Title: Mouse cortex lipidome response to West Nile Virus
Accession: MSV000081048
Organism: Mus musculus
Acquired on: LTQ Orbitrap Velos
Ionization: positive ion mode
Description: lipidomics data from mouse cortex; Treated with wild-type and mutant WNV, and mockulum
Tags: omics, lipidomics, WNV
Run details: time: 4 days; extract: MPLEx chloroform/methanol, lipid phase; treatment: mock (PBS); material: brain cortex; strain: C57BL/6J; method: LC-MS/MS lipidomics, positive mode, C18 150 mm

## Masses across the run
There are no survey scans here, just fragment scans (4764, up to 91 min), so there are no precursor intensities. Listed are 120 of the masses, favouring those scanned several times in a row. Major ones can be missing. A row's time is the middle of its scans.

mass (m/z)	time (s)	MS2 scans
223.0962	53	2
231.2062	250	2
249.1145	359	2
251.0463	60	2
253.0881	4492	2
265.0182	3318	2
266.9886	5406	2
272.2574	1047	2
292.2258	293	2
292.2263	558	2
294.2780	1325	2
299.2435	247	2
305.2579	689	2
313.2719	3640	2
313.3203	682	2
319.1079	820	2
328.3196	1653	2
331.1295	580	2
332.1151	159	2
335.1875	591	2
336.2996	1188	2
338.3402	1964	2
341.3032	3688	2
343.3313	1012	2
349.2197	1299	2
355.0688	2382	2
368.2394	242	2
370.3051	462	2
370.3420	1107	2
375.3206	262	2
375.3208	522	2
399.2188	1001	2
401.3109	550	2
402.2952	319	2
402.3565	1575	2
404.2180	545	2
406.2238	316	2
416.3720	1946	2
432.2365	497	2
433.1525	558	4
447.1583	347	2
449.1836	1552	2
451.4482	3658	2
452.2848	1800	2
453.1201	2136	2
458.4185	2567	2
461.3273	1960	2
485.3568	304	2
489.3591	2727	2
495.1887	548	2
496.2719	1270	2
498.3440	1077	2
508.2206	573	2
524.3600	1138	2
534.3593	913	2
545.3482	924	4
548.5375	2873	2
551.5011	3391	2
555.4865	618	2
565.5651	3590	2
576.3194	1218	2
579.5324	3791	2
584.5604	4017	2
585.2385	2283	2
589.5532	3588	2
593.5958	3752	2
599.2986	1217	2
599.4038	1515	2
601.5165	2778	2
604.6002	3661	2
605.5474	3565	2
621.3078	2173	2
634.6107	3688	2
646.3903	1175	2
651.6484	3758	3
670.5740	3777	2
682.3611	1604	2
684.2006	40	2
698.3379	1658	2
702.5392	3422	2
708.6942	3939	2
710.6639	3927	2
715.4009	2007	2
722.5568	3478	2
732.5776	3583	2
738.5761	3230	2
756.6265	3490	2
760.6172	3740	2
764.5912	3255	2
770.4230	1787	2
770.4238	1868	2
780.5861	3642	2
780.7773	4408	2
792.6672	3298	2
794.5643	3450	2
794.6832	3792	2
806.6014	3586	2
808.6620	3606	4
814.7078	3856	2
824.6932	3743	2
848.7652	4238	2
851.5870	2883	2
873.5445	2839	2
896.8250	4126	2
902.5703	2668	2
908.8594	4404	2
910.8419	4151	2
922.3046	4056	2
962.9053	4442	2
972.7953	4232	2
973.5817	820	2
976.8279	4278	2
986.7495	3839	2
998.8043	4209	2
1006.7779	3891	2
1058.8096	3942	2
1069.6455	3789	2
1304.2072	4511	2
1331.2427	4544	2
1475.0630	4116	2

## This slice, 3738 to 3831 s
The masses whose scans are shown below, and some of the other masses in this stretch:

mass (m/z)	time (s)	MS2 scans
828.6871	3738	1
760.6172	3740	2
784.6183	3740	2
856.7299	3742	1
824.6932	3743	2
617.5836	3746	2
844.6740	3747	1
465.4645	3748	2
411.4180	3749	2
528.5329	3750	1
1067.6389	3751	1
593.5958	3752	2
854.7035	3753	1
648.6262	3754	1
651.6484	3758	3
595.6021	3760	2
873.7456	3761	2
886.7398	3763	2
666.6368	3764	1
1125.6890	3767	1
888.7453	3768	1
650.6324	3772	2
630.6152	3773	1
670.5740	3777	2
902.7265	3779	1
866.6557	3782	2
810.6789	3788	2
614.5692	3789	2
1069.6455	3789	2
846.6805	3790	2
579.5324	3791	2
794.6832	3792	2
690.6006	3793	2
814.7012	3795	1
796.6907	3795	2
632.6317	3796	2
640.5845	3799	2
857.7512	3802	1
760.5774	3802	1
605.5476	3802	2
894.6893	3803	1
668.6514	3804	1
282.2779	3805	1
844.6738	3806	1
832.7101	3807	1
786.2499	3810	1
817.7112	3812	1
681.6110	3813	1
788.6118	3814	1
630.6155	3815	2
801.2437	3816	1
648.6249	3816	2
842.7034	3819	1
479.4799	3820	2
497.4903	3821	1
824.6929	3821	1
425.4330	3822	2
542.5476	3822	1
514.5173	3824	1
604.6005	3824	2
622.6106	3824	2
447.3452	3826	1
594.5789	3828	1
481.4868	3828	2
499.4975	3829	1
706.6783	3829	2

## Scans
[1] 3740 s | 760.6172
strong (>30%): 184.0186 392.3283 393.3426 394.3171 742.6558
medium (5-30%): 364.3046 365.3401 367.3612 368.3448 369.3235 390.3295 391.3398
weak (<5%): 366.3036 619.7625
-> Ion formula probably C43H87NO7P+.

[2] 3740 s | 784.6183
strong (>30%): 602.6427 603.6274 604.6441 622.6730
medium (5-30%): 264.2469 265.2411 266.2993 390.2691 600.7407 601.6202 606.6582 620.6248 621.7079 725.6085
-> The ion is C45H87NO7P+. This scan alone may not settle the call.

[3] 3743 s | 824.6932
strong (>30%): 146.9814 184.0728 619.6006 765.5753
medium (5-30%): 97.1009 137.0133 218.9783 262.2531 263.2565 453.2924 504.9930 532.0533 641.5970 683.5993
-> Fragments with one fitting formula: 97.1009 C7H13+. Formula: undetermined. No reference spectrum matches.

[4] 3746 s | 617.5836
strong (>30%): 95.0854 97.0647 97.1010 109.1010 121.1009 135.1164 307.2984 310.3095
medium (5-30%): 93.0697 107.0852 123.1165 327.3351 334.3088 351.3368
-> Fragments with one fitting formula: 135.1164 C10H15+, 123.1165 C9H15+, 121.1009 C9H13+, 109.1010 C8H13+, 107.0852 C8H11+, 97.1010 C7H13+, 97.0647 C6H9O+, 95.0854 C7H11+, 93.0697 C7H9+. Formula: undetermined. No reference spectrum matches.

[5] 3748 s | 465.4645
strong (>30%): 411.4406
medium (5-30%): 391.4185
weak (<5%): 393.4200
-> Ion formula probably C31H61O2+. This ion alone may not settle the call. Much of the strong signal is not assigned to this ion.

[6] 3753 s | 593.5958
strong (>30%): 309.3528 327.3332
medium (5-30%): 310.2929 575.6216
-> Ion formula probably C38H77N2O2+. This scan alone may not settle the call.

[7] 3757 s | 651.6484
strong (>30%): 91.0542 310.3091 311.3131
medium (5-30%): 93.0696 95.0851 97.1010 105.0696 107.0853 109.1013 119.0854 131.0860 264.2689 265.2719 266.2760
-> Fragments with one fitting formula: 131.0860 C10H11+, 119.0854 C9H11+, 109.1013 C8H13+, 107.0853 C8H11+, 105.0696 C8H9+, 97.1010 C7H13+, 95.0851 C7H11+, 93.0696 C7H9+, 91.0542 C7H7+. Formula: undetermined. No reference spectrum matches.

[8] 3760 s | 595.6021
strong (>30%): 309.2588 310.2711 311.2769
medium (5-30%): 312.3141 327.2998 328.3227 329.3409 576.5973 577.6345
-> Ion formula probably C38H77N2O2+. The selected precursor is its M+2 isotope peak.

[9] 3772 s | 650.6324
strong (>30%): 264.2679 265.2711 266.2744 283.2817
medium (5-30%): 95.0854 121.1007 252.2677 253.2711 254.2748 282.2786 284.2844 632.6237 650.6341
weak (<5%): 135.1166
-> Ion formula probably C42H82NO3+. The selected precursor is its M+2 isotope peak.

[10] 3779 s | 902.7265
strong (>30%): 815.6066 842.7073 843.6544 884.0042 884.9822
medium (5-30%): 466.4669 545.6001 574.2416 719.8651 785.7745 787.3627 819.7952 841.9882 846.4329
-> Losses from the precursor: C3H9N to 843.6544, C2H4O2 to 842.7073. Formula: undetermined. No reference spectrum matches.

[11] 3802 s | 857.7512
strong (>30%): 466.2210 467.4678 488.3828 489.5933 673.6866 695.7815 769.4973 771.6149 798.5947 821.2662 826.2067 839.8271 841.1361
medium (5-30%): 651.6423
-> Ion formula probably C50H101N2O8+. This scan alone may not settle the call.

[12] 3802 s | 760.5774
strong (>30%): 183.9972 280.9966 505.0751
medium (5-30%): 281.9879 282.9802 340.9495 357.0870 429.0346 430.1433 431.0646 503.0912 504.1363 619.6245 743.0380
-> Ion formula probably C42H83NO8P+. This scan alone may not settle the call. Much of the strong signal is not assigned to this ion.

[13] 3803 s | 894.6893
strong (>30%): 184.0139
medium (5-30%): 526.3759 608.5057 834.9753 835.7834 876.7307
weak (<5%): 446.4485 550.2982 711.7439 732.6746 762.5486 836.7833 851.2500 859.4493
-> Ion formula probably C52H97NO8P+. This scan alone may not settle the call.

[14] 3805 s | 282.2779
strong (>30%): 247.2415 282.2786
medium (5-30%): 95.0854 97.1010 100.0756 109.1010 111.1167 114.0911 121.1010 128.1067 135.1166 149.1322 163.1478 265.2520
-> Tentatively the lipid FA 18:1 amide (C18H35NO, [M+H]+).
Annotated peaks: 282.2786 C18H36NO+ precursor; 265.2520 C18H33O+ (loss of NH3); 247.2415 C18H31+ (loss of H2O + NH3); 149.1322 C11H17+; 135.1166 C10H15+; 128.1067 C7H14NO+ (loss of C11H22); 121.1010 C9H13+; 114.0911 C6H12NO+ (loss of C12H24); 111.1167 C8H15+ (loss of C10H21NO); 109.1010 C8H13+ (loss of C10H23NO); 100.0756 C5H10NO+ (loss of C13H26); 97.1010 C7H13+ (loss of C11H23NO); 95.0854 C7H11+ (loss of C11H25NO)

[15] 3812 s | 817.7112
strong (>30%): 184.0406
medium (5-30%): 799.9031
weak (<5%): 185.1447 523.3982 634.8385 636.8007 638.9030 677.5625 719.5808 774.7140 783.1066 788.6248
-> Ion formula probably C47H98N2O6P+. This scan alone may not settle the call.

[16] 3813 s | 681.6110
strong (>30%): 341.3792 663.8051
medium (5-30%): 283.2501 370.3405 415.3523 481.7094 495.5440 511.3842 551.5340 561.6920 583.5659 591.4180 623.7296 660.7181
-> Ion formula probably C41H81N2O5+. This scan alone may not settle the call.

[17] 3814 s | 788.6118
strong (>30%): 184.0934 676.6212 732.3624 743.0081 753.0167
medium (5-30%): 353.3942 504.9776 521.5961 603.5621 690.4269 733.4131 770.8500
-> Ion formula probably C44H87NO8P+. This scan alone may not settle the call.

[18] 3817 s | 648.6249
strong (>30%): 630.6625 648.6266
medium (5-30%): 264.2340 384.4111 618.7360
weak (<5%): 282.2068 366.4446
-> The ion is C42H82NO3+. This scan alone may not settle the call.

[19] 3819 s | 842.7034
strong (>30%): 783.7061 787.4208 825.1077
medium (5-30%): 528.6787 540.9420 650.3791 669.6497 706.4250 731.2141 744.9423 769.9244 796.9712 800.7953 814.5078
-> Ion formula probably C49H96NO9+. This ion alone may not settle the call.

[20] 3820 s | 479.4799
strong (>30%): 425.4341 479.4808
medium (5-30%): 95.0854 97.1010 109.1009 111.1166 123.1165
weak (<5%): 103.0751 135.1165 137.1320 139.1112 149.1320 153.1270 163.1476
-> Ion formula probably C32H63O2+.
Annotated peaks: 479.4808 C32H63O2+ precursor; 425.4341 C28H57O2+ (loss of C4H6); 163.1476 C12H19+; 153.1270 C10H17O+; 149.1320 C11H17+; 139.1112 C9H15O+; 137.1320 C10H17+; 135.1165 C10H15+; 123.1165 C9H15+; 111.1166 C8H15+; 109.1009 C8H13+; 103.0751 C5H11O2+; 97.1010 C7H13+; 95.0854 C7H11+

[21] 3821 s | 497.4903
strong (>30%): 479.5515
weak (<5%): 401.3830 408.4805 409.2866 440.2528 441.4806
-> Ion formula probably C32H65O3+. This scan alone may not settle the call. Much of the strong signal is not assigned to this ion.

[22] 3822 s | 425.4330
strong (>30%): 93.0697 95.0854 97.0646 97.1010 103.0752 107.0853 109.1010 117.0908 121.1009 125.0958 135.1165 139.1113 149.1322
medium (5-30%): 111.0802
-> The ion is C28H57O2+.
Annotated peaks: 149.1322 C11H17+; 139.1113 C9H15O+; 135.1165 C10H15+; 125.0958 C8H13O+; 121.1009 C9H13+; 117.0908 C6H13O2+; 111.0802 C7H11O+; 109.1010 C8H13+; 107.0853 C8H11+; 103.0752 C5H11O2+; 97.1010 C7H13+; 97.0646 C6H9O+; 95.0854 C7H11+; 93.0697 C7H9+

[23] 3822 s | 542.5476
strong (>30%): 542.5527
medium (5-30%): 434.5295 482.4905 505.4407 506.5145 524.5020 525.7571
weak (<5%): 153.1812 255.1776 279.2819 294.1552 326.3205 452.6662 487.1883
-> Ion formula probably C34H72NO3+. This scan alone may not settle the call.

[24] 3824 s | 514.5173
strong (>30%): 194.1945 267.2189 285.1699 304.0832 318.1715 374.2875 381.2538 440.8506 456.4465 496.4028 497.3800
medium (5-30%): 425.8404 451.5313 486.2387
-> Ion formula probably C32H68NO3+. This scan alone may not settle the call. Much of the strong signal is not assigned to this ion.

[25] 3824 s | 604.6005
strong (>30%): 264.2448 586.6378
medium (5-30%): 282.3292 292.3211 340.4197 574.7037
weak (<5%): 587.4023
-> The ion is C40H78NO2+. This scan alone may not settle the call. Much of the strong signal is not assigned to this ion.

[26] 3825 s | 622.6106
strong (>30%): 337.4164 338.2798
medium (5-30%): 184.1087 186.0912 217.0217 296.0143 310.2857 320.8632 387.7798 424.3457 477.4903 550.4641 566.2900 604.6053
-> Ion formula probably C40H80NO3+.

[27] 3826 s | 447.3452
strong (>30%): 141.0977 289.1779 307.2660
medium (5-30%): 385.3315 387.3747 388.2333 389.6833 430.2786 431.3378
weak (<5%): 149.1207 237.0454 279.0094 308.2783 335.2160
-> Ion formula probably C28H47O4+.

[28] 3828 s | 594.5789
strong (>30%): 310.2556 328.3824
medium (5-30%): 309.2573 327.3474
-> Ion formula probably C38H76NO3+. This scan alone may not settle the call.

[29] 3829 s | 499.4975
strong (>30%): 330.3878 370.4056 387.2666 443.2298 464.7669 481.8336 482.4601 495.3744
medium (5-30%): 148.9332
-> Ion formula probably C32H65O3+. The selected precursor is its M+2 isotope peak.

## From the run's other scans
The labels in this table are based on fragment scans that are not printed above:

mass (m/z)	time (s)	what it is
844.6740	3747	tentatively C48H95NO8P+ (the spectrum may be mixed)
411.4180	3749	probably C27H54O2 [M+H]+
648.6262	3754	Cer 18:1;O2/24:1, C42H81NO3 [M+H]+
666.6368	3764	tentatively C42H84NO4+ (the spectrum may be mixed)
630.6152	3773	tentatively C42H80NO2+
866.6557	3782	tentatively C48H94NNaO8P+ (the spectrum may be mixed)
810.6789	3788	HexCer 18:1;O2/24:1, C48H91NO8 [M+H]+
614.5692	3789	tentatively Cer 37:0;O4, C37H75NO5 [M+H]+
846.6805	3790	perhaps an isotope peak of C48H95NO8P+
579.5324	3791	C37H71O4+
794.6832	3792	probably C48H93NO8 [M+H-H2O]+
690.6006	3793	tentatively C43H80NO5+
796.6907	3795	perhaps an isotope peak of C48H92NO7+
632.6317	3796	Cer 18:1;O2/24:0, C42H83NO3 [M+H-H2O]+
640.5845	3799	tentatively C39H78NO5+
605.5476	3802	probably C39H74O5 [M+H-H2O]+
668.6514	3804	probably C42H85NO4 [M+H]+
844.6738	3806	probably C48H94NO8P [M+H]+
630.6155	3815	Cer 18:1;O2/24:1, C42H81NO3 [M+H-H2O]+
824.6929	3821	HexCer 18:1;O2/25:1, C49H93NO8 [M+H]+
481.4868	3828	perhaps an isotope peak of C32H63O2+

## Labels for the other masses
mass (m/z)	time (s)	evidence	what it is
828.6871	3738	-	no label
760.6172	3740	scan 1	tentatively C43H87NO7P+
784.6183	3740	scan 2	probably C45H87NO7P+
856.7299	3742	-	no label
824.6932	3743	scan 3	no label
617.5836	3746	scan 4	no label
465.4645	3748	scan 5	tentatively C31H61O2+ (the spectrum may be mixed)
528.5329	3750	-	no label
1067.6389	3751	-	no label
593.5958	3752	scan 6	tentatively C38H77N2O2+
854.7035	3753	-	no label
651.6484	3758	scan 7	no label
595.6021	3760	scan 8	perhaps an isotope peak of C38H77N2O2+
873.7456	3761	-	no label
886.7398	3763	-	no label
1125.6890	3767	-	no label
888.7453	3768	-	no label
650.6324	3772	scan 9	perhaps an isotope peak of C42H82NO3+
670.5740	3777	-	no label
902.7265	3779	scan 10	no label
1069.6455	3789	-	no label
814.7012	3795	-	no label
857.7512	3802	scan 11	tentatively C50H101N2O8+
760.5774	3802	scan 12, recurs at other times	tentatively C42H83NO8P+ (the spectrum may be mixed) (perhaps background, or a peak's tail)
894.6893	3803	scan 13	tentatively C52H97NO8P+
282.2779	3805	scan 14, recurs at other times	tentatively FA 18:1 amide, C18H35NO [M+H]+, usually a lab contaminant (perhaps background, or a peak's tail)
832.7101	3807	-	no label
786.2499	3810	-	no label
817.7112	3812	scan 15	tentatively C47H98N2O6P+
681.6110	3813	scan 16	tentatively C41H81N2O5+
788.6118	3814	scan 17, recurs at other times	tentatively C44H87NO8P+ (perhaps background, or a peak's tail)
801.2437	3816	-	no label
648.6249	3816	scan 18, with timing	probably [M+H]+ of the molecule that gives 630.6155 (Cer 18:1;O2/24:1)
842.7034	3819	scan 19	tentatively C49H96NO9+
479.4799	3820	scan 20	tentatively C32H63O2+
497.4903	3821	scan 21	tentatively C32H65O3+ (the spectrum may be mixed)
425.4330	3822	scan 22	C28H57O2+
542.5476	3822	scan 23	tentatively C34H72NO3+
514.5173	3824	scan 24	tentatively C32H68NO3+ (the spectrum may be mixed)
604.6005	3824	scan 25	probably C40H78NO2+ (the spectrum may be mixed)
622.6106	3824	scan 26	tentatively C40H80NO3+
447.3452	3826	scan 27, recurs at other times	tentatively C28H47O4+ (perhaps background, or a peak's tail)
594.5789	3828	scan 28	tentatively C38H76NO3+
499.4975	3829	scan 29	perhaps an isotope peak of C32H65O3+
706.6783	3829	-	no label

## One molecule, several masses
- At 3815 s, 2 masses probably come from one molecule, Cer 18:1;O2/24:1 (C42H81NO3): 630.6155 [M+H-H2O]+ and 648.6249 [M+H]+.